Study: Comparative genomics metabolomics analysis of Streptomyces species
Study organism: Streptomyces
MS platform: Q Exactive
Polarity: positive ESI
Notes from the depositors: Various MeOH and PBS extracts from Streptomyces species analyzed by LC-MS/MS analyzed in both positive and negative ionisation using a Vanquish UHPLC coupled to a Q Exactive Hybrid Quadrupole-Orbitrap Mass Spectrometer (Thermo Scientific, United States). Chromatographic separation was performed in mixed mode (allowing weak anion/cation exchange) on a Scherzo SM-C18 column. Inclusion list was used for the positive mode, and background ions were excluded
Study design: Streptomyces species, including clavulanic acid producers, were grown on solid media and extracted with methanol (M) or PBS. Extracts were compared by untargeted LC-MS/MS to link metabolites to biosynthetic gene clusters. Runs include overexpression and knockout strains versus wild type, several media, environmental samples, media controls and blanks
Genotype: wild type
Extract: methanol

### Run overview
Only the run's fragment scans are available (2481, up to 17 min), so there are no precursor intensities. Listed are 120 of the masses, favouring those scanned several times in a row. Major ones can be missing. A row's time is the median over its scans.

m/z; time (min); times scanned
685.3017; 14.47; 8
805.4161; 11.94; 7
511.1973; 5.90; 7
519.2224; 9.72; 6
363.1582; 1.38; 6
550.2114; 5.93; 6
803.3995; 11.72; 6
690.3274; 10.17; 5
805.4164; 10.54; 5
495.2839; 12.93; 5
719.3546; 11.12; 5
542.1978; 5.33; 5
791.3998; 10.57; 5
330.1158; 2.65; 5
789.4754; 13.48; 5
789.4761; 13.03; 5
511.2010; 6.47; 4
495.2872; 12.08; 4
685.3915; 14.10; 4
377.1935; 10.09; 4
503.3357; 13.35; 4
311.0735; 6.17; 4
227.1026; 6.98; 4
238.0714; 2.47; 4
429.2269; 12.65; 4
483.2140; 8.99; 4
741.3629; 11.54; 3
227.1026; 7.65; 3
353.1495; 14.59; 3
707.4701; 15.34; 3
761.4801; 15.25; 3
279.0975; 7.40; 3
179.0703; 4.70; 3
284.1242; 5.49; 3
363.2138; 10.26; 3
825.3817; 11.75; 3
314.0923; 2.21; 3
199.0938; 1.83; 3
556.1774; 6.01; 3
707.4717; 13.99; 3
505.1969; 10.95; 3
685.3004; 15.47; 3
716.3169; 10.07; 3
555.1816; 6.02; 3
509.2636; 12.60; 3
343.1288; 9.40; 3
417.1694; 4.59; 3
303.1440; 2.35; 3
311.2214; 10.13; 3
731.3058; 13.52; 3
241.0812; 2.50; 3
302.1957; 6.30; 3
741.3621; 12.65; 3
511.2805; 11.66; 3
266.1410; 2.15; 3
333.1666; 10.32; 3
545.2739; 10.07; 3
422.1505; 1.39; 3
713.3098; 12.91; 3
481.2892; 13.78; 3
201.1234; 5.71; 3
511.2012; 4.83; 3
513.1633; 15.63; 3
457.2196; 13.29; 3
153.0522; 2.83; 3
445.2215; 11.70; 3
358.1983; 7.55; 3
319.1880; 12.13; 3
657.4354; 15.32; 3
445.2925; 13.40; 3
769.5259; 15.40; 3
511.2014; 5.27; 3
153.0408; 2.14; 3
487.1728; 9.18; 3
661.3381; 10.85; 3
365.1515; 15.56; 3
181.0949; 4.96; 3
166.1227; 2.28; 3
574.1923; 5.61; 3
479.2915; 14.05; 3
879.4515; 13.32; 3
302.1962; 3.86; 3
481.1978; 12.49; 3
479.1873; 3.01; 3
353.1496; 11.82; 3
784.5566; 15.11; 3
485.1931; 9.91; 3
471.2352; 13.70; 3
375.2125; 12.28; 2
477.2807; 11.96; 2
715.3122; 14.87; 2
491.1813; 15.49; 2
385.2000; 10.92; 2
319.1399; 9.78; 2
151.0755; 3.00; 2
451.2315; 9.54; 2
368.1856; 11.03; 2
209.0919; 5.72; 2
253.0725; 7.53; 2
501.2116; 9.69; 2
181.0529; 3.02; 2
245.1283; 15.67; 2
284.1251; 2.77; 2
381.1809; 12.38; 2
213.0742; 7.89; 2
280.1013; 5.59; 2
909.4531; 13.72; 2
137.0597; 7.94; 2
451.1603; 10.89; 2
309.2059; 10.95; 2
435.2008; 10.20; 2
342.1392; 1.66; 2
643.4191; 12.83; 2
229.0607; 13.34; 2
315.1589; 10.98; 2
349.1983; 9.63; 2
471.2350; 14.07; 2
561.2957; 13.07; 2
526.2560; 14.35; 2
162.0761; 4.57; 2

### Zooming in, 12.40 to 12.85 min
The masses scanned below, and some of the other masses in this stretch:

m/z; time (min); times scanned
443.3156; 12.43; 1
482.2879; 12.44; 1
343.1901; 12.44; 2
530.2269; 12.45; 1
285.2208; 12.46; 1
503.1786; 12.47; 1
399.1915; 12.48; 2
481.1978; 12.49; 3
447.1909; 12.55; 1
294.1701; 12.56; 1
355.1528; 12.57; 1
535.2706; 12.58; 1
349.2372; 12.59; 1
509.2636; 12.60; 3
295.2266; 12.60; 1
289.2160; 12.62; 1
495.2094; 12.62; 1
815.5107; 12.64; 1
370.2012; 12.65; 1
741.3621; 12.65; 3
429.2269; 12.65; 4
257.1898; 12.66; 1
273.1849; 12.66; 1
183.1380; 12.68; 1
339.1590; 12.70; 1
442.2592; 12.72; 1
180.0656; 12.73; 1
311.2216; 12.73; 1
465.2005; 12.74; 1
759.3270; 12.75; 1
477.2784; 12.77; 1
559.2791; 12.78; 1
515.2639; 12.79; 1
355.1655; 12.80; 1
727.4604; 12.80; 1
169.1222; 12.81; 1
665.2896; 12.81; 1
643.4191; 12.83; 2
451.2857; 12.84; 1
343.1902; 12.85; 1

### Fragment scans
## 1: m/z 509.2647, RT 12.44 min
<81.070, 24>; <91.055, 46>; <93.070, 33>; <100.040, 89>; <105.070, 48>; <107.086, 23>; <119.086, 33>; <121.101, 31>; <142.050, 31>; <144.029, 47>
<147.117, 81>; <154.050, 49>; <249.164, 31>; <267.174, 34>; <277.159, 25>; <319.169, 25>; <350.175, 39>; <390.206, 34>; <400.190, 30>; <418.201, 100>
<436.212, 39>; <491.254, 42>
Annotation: Ion C29H37N2O6+, likely [M+H]+ of C29H36N2O6; structure open.
Peak assignments:
  81.070: C6H9+
  91.055: C7H7+
  93.070: C7H9+
  100.040: C4H6NO2+
  105.070: C8H9+
  107.086: C8H11+
  119.086: C9H11+
  121.101: C9H13+
  142.050: C6H8NO3+
  144.029: C5H6NO4+
  147.117: C11H15+
  154.050: C7H8NO3+
  249.164: C19H21+
  267.174: C19H23O+
  277.159: C20H21O+
  319.169: C22H23O2+
  350.175: C22H24NO3+
  390.206: C25H28NO3+
  400.190: C26H26NO3+
  418.201: C26H28NO4+
  436.212: C26H30NO5+
  491.254: C29H35N2O5+

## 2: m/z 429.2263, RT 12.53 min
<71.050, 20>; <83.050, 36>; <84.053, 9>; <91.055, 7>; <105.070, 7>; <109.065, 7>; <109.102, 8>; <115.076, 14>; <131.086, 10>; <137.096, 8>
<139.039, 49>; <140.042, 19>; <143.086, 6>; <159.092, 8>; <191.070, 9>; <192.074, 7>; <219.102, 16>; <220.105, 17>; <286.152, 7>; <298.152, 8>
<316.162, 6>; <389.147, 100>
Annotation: Ion C25H33O6+, likely [M+H]+ of C25H32O6; structure open. Some main peaks are unassigned, so the spectrum may be mixed.

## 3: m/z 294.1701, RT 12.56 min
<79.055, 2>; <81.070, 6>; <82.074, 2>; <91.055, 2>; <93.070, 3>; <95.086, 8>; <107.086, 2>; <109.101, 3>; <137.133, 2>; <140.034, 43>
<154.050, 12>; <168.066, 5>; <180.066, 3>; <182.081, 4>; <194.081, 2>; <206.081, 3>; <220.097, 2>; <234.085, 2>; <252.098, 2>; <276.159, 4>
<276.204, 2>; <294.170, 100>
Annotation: Composition C16H24NO4+; not identified further.
Peak assignments:
  79.055: C6H7+
  81.070: C6H9+
  91.055: C7H7+
  93.070: C7H9+
  95.086: C7H11+
  107.086: C8H11+
  109.101: C8H13+
  137.133: C10H17+
  140.034: C6H6NO3+
  154.050: C7H8NO3+
  168.066: C8H10NO3+
  180.066: C9H10NO3+
  182.081: C9H12NO3+
  194.081: C10H12NO3+
  206.081: C11H12NO3+
  220.097: C12H14NO3+
  276.159: C16H22NO3+
  294.170: C16H24NO4+ (precursor)

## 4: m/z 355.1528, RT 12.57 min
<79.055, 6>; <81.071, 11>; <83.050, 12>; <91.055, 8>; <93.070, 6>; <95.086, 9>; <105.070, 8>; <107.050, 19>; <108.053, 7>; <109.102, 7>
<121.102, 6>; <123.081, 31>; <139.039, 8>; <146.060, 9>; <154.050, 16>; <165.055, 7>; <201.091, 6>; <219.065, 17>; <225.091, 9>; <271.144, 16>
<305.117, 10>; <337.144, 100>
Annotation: Neutral losses: H2O to 337.144. By mass alone: 154.050 C7H8NO3+, 139.039 C7H7O3+, 123.081 C8H11O+, 121.102 C9H13+, 109.102 C8H13+, 107.050 C7H7O+, 105.070 C8H9+, 95.086 C7H11+, 93.070 C7H9+, 91.055 C7H7+, 83.050 C5H7O+. Ranked ion formulas (unconfirmed): C16H24ClN4O3+ 0.19; C15H24N4O4P+ 0.13.

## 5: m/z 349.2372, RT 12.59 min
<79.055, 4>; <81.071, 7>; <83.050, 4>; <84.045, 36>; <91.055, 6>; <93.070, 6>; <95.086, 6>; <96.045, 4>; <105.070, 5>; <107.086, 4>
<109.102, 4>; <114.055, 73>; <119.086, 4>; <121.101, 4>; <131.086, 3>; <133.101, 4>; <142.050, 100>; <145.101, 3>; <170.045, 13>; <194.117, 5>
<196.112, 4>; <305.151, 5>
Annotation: By mass alone: 142.050 C6H8NO3+, 114.055 C5H8NO2+, 95.086 C7H11+, 93.070 C7H9+, 91.055 C7H7+, 84.045 C4H6NO+.

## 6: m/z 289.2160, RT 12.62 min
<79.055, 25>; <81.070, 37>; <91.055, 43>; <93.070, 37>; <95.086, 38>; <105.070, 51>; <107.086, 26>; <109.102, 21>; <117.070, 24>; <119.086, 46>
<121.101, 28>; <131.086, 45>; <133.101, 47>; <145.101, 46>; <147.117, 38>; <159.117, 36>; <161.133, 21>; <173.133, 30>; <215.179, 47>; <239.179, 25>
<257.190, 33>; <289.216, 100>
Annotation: Composition C19H29O2+; not identified further.
Peak assignments:
  79.055: C6H7+
  81.070: C6H9+
  91.055: C7H7+
  93.070: C7H9+
  95.086: C7H11+
  105.070: C8H9+
  107.086: C8H11+
  109.102: C8H13+
  117.070: C9H9+
  119.086: C9H11+
  121.101: C9H13+
  131.086: C10H11+
  133.101: C10H13+
  145.101: C11H13+
  147.117: C11H15+
  159.117: C12H15+
  161.133: C12H17+
  173.133: C13H17+
  215.179: C16H23+
  239.179: C18H23+
  257.190: C18H25O+
  289.216: C19H29O2+ (precursor)

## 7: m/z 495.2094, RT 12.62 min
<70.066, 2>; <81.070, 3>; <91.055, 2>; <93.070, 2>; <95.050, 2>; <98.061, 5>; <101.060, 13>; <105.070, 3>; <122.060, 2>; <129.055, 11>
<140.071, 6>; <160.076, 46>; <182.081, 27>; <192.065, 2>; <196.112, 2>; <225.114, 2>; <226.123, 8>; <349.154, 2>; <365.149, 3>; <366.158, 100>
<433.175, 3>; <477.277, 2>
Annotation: By mass alone: 140.071 C7H10NO2+, 129.055 C6H9O3+, 101.060 C5H9O2+.

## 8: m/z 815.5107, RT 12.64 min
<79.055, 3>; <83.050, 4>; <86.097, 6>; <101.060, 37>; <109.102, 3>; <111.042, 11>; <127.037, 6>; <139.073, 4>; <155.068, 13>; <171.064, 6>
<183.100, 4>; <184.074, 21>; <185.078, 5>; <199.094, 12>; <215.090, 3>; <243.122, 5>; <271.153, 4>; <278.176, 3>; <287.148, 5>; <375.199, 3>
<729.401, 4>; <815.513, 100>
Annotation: By mass alone: 109.102 C8H13+, 101.060 C5H9O2+.

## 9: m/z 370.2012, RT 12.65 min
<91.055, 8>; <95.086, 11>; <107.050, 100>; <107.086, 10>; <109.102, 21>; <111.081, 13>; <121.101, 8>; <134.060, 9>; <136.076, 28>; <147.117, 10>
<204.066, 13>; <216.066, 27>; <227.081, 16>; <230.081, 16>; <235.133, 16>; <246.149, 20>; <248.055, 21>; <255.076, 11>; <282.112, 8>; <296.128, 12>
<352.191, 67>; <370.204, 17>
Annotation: Composition C22H28NO4+; not identified further.
Peak assignments:
  91.055: C7H7+
  95.086: C7H11+
  107.050: C7H7O+
  107.086: C8H11+
  109.102: C8H13+
  111.081: C7H11O+
  121.101: C9H13+
  134.060: C8H8NO+
  136.076: C8H10NO+
  147.117: C11H15+
  204.066: C11H10NO3+
  216.066: C12H10NO3+
  230.081: C13H12NO3+
  235.133: C14H19O3+
  246.149: C15H20NO2+
  282.112: C17H16NO3+
  296.128: C18H18NO3+
  352.191: C22H26NO3+
  370.204: C22H28NO4+ (precursor)

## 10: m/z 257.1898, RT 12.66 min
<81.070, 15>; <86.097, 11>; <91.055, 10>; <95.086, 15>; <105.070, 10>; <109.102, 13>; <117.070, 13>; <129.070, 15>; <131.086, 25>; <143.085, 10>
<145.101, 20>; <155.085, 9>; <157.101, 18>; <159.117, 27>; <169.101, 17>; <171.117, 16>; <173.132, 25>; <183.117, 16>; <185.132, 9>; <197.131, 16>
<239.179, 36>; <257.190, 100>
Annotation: Neutral losses: H2O to 239.179. By mass alone: 173.132 C13H17+, 171.117 C13H15+, 169.101 C13H13+, 159.117 C12H15+, 157.101 C12H13+, 155.085 C12H11+, 145.101 C11H13+, 143.085 C11H11+, 131.086 C10H11+, 129.070 C10H9+, 117.070 C9H9+, 109.102 C8H13+, 105.070 C8H9+, 95.086 C7H11+, 91.055 C7H7+, 81.070 C6H9+.

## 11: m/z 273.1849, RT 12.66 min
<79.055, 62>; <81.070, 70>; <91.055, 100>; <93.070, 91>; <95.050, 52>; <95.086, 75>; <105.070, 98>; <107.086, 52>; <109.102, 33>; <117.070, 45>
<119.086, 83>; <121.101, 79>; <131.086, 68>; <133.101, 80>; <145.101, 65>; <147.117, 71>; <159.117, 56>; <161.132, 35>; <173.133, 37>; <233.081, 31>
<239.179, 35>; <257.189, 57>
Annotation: Composition C18H25O2+; not identified further.
Peak assignments:
  79.055: C6H7+
  81.070: C6H9+
  91.055: C7H7+
  93.070: C7H9+
  95.050: C6H7O+
  95.086: C7H11+
  105.070: C8H9+
  107.086: C8H11+
  109.102: C8H13+
  117.070: C9H9+
  119.086: C9H11+
  121.101: C9H13+
  131.086: C10H11+
  133.101: C10H13+
  145.101: C11H13+
  147.117: C11H15+
  159.117: C12H15+
  161.132: C12H17+
  173.133: C13H17+

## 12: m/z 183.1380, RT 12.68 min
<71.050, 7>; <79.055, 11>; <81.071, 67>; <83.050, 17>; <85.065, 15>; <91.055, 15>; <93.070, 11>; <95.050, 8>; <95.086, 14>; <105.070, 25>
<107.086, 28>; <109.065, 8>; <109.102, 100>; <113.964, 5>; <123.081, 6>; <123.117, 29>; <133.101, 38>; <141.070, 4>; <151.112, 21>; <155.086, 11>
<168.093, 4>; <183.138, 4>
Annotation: Ion C11H19O2+, likely [M+H]+ of C11H18O2; structure open.
Peak assignments:
  71.050: C4H7O+
  79.055: C6H7+
  81.071: C6H9+
  83.050: C5H7O+
  85.065: C5H9O+
  91.055: C7H7+
  93.070: C7H9+
  95.050: C6H7O+
  95.086: C7H11+
  105.070: C8H9+
  107.086: C8H11+
  109.065: C7H9O+
  109.102: C8H13+
  123.081: C8H11O+
  123.117: C9H15+
  133.101: C10H13+
  151.112: C10H15O+
  183.138: C11H19O2+ (precursor)

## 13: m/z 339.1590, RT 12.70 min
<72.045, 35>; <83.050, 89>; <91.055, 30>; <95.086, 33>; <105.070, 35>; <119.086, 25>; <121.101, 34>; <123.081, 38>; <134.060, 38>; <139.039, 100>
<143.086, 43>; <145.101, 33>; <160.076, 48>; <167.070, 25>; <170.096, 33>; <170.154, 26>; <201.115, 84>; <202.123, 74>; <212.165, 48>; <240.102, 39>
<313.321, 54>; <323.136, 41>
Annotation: Tentative composition C21H23O4+.
Peak assignments:
  83.050: C5H7O+
  91.055: C7H7+
  95.086: C7H11+
  105.070: C8H9+
  119.086: C9H11+
  121.101: C9H13+
  123.081: C8H11O+
  139.039: C7H7O3+
  143.086: C11H11+
  145.101: C11H13+
  167.070: C9H11O3+

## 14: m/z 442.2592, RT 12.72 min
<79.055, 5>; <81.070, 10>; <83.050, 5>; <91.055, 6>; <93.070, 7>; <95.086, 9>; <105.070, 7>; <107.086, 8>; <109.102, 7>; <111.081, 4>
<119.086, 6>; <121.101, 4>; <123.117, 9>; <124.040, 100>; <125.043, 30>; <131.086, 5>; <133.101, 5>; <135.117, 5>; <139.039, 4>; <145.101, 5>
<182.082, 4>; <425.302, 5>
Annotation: Ion C26H36NO5+, likely [M+H]+ of C26H35NO5; structure open.
Peak assignments:
  79.055: C6H7+
  81.070: C6H9+
  83.050: C5H7O+
  91.055: C7H7+
  93.070: C7H9+
  95.086: C7H11+
  105.070: C8H9+
  107.086: C8H11+
  109.102: C8H13+
  119.086: C9H11+
  121.101: C9H13+
  123.117: C9H15+
  124.040: C6H6NO2+
  131.086: C10H11+
  133.101: C10H13+
  135.117: C10H15+
  139.039: C7H7O3+
  145.101: C11H13+
  182.082: C9H12NO3+

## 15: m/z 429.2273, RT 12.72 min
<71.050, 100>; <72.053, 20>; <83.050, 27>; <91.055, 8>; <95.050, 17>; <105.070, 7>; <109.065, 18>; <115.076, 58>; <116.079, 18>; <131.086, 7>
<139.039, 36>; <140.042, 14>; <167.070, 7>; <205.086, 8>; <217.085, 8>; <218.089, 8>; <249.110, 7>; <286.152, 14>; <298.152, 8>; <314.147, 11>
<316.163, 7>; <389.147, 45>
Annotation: Ion C25H33O6+, likely [M+H]+ of C25H32O6; structure open.
Peak assignments:
  71.050: C4H7O+
  83.050: C5H7O+
  91.055: C7H7+
  95.050: C6H7O+
  105.070: C8H9+
  109.065: C7H9O+
  115.076: C6H11O2+
  131.086: C10H11+
  139.039: C7H7O3+
  167.070: C9H11O3+
  205.086: C12H13O3+
  217.085: C13H13O3+
Structure candidates for C25H32O6 [M+H]+, most likely first:
  COc1cc(=O)oc(C=CC=CC=CC2(C)CC3(C)OC(C)C(C)(O2)C3C(C)=O)c1C (0.10)
  none of these (0.90)

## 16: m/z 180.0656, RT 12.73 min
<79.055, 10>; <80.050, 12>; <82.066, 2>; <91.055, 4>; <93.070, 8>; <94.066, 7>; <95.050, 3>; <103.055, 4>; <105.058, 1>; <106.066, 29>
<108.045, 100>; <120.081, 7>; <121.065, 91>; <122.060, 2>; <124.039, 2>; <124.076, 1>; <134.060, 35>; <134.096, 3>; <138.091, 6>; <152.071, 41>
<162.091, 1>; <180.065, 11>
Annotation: Composition C9H10NO3+; not identified further.
Peak assignments:
  79.055: C6H7+
  80.050: C5H6N+
  93.070: C7H9+
  94.066: C6H8N+
  106.066: C7H8N+
  108.045: C6H6NO+
  121.065: C8H9O+
  134.060: C8H8NO+
  152.071: C8H10NO2+
  180.065: C9H10NO3+ (precursor)
Structure candidates, most likely first:
  2-[2-formyl-5-(hydroxymethyl)pyrrol-1-yl]propanoic acid, CC(C(=O)O)n1c(C=O)ccc1CO as [M+H-H2O]+ (in silico) (0.15)
  CC1C(=O)OCc2ccc(C=O)n21 as [M+H]+ (0.12)
  none of these (0.73)

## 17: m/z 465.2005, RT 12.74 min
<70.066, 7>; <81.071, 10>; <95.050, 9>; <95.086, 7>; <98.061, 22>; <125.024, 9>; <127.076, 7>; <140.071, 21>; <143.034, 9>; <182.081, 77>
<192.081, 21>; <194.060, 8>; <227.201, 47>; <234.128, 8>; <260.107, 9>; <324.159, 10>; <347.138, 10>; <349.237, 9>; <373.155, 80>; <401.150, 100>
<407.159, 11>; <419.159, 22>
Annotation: Neutral losses: C2H6O to 419.159. By mass alone: 143.034 C6H7O4+, 140.071 C7H10NO2+, 127.076 C7H11O2+, 125.024 C6H5O3+, 98.061 C5H8NO+, 95.086 C7H11+, 95.050 C6H7O+.

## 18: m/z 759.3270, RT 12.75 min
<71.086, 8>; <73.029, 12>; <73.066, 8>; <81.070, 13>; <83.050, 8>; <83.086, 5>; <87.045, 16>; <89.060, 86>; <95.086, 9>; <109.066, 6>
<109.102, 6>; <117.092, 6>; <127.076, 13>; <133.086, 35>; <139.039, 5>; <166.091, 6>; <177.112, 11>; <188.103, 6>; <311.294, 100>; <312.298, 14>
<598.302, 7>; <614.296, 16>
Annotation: By mass alone: 139.039 C7H7O3+, 133.086 C6H13O3+, 127.076 C7H11O2+, 95.086 C7H11+, 89.060 C4H9O2+, 83.050 C5H7O+, 81.070 C6H9+.

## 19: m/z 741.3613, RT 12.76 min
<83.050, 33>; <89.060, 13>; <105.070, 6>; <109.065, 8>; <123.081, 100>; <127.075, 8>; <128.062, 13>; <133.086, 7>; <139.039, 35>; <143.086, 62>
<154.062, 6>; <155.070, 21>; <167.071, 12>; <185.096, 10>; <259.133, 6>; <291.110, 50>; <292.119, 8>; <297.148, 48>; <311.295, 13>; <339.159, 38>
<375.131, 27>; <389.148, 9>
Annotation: By mass alone: 167.071 C9H11O3+, 155.070 C8H11O3+, 143.086 C11H11+, 139.039 C7H7O3+, 133.086 C6H13O3+, 127.075 C7H11O2+, 123.081 C8H11O+, 109.065 C7H9O+, 105.070 C8H9+, 89.060 C4H9O2+.

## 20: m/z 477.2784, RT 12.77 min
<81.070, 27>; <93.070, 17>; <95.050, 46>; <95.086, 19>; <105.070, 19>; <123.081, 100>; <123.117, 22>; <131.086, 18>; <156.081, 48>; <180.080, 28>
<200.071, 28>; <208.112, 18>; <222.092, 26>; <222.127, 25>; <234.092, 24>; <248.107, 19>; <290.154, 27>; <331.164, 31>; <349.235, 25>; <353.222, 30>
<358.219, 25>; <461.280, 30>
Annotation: By mass alone: 156.081 C11H10N+, 131.086 C10H11+, 123.117 C9H15+, 123.081 C8H11O+, 105.070 C8H9+, 95.086 C7H11+, 95.050 C6H7O+, 93.070 C7H9+, 81.070 C6H9+.

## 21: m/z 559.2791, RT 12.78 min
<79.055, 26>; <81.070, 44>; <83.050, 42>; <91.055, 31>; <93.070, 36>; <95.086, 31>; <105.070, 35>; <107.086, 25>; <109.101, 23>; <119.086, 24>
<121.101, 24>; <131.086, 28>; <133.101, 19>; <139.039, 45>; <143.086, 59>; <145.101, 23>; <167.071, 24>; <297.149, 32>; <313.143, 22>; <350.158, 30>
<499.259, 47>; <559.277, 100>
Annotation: Neutral losses: C2H4O2 to 499.259. By mass alone: 167.071 C9H11O3+, 145.101 C11H13+, 143.086 C11H11+, 139.039 C7H7O3+, 133.101 C10H13+, 131.086 C10H11+, 121.101 C9H13+, 119.086 C9H11+, 109.101 C8H13+, 107.086 C8H11+, 105.070 C8H9+, 95.086 C7H11+, 93.070 C7H9+, 91.055 C7H7+, 83.050 C5H7O+, 81.070 C6H9+, 79.055 C6H7+.

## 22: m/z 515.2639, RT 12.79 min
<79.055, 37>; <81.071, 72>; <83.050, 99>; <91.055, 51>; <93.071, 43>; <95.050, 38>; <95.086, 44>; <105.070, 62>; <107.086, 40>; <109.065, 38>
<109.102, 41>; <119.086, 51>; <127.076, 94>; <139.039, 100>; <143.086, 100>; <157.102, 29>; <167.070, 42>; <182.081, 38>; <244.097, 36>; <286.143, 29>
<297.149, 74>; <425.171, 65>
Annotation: By mass alone: 167.070 C9H11O3+, 143.086 C11H11+, 139.039 C7H7O3+, 127.076 C7H11O2+, 119.086 C9H11+, 109.102 C8H13+, 109.065 C7H9O+, 107.086 C8H11+, 105.070 C8H9+, 95.086 C7H11+, 95.050 C6H7O+, 91.055 C7H7+.

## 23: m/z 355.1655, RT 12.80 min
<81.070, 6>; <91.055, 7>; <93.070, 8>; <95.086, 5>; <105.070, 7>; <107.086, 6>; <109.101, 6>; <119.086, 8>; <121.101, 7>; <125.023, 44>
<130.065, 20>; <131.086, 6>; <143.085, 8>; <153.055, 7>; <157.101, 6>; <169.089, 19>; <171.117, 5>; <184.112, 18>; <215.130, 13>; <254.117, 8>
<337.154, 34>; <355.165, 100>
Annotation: Ion C20H23N2O4+, likely [M+H]+ of C20H22N2O4; structure open.
Peak assignments:
  81.070: C6H9+
  91.055: C7H7+
  93.070: C7H9+
  95.086: C7H11+
  105.070: C8H9+
  107.086: C8H11+
  109.101: C8H13+
  119.086: C9H11+
  121.101: C9H13+
  125.023: C6H5O3+
  130.065: C9H8N+
  131.086: C10H11+
  143.085: C11H11+
  153.055: C8H9O3+
  157.101: C12H13+
  169.089: C12H11N+•
  171.117: C13H15+
  184.112: C13H14N+
  215.130: C14H17NO+•
  254.117: C16H16NO2+
  355.165: C20H23N2O4+ (precursor)

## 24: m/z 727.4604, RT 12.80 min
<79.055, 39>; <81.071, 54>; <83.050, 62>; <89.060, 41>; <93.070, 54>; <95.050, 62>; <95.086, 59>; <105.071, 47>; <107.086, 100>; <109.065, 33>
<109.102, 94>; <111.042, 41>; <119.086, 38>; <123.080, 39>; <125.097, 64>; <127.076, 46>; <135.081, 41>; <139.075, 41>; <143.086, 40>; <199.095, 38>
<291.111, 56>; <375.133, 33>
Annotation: [M+Na]+ of C37H68O12; a weak lead is CCCCCCCCCc1ccc(OCCOCCOCCOCCOCCOCCOCCOCCOCCOCCOCCO)cc1 or something close to it. Another ion of the same compound would help confirm this.
Peak assignments:
  79.055: C6H7+
  81.071: C6H9+
  83.050: C5H7O+
  89.060: C4H9O2+
  93.070: C7H9+
  95.050: C6H7O+
  95.086: C7H11+
  107.086: C8H11+
  109.065: C7H9O+
  109.102: C8H13+
  111.042: C4H8NaO2+
  119.086: C9H11+
  123.080: C8H11O+
  125.097: C8H13O+
  127.076: C7H11O2+
  135.081: C9H11O+
  139.075: C8H11O2+
  143.086: C11H11+
  199.095: C8H16NaO4+

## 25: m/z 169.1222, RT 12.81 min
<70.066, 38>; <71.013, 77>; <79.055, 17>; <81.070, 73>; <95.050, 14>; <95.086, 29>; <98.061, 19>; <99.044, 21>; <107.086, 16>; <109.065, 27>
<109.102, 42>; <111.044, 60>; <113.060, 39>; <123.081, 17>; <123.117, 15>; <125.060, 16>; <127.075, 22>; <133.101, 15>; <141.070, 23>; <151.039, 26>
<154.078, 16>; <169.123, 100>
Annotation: Neutral losses: C3H6 to 127.075, C2H6O to 123.081, C4H8 to 113.060, C2H4O2 to 109.102. By mass alone: 127.075 C7H11O2+, 125.060 C7H9O2+, 123.117 C9H15+, 123.081 C8H11O+, 113.060 C6H9O2+, 111.044 C6H7O2+, 109.102 C8H13+, 109.065 C7H9O+, 107.086 C8H11+, 99.044 C5H7O2+, 98.061 C5H8NO+, 95.086 C7H11+, 95.050 C6H7O+, 81.070 C6H9+.

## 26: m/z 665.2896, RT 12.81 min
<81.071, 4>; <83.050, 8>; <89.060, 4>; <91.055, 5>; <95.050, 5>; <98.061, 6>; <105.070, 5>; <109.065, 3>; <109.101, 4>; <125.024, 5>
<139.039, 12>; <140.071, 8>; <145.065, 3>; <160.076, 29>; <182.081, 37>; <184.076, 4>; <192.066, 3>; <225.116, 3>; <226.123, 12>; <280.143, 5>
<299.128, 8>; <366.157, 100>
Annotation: By mass alone: 140.071 C7H10NO2+, 139.039 C7H7O3+, 105.070 C8H9+, 98.061 C5H8NO+, 95.050 C6H7O+, 83.050 C5H7O+.

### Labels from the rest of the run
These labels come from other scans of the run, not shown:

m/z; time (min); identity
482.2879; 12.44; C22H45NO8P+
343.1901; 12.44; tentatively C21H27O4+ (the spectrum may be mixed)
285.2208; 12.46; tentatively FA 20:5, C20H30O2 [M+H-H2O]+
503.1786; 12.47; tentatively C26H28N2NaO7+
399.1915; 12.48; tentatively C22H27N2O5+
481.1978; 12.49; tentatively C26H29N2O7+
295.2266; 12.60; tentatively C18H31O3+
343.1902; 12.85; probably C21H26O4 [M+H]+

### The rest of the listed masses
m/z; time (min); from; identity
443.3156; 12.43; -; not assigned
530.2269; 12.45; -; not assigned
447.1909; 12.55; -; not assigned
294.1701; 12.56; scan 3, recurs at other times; C16H24NO4+ (perhaps background, or a peak's tail)
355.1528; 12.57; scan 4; not assigned
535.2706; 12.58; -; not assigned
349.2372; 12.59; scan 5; not assigned
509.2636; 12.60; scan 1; probably C29H36N2O6 [M+H]+
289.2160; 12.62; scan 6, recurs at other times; C19H29O2+ (perhaps background, or a peak's tail)
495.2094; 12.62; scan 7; not assigned
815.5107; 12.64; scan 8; not assigned
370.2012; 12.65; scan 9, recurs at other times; C22H28NO4+ (perhaps background, or a peak's tail)
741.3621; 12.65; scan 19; not assigned
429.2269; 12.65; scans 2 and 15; probably C25H32O6 [M+H]+ (the spectrum may be mixed)
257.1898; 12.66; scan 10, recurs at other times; not assigned (perhaps background, or a peak's tail)
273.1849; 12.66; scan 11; C18H25O2+
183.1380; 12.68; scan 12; probably C11H18O2 [M+H]+
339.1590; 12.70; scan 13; tentatively C21H23O4+
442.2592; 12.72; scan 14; probably C26H35NO5 [M+H]+
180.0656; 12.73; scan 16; C9H10NO3+
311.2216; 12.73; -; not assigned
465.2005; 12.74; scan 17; not assigned
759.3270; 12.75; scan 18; not assigned
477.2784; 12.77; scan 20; not assigned
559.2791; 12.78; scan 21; not assigned
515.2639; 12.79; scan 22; not assigned
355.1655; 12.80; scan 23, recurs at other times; probably C20H22N2O4 [M+H]+ (perhaps background, or a peak's tail)
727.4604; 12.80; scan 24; tentatively CCCCCCCCCc1ccc(OCCOCCOCCOCCOCCOCCOCCOCCOCCOCCOCCO)cc1 or an isomer, C37H68O12 [M+Na]+, usually a lab contaminant
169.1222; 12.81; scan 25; not assigned
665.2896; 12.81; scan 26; not assigned
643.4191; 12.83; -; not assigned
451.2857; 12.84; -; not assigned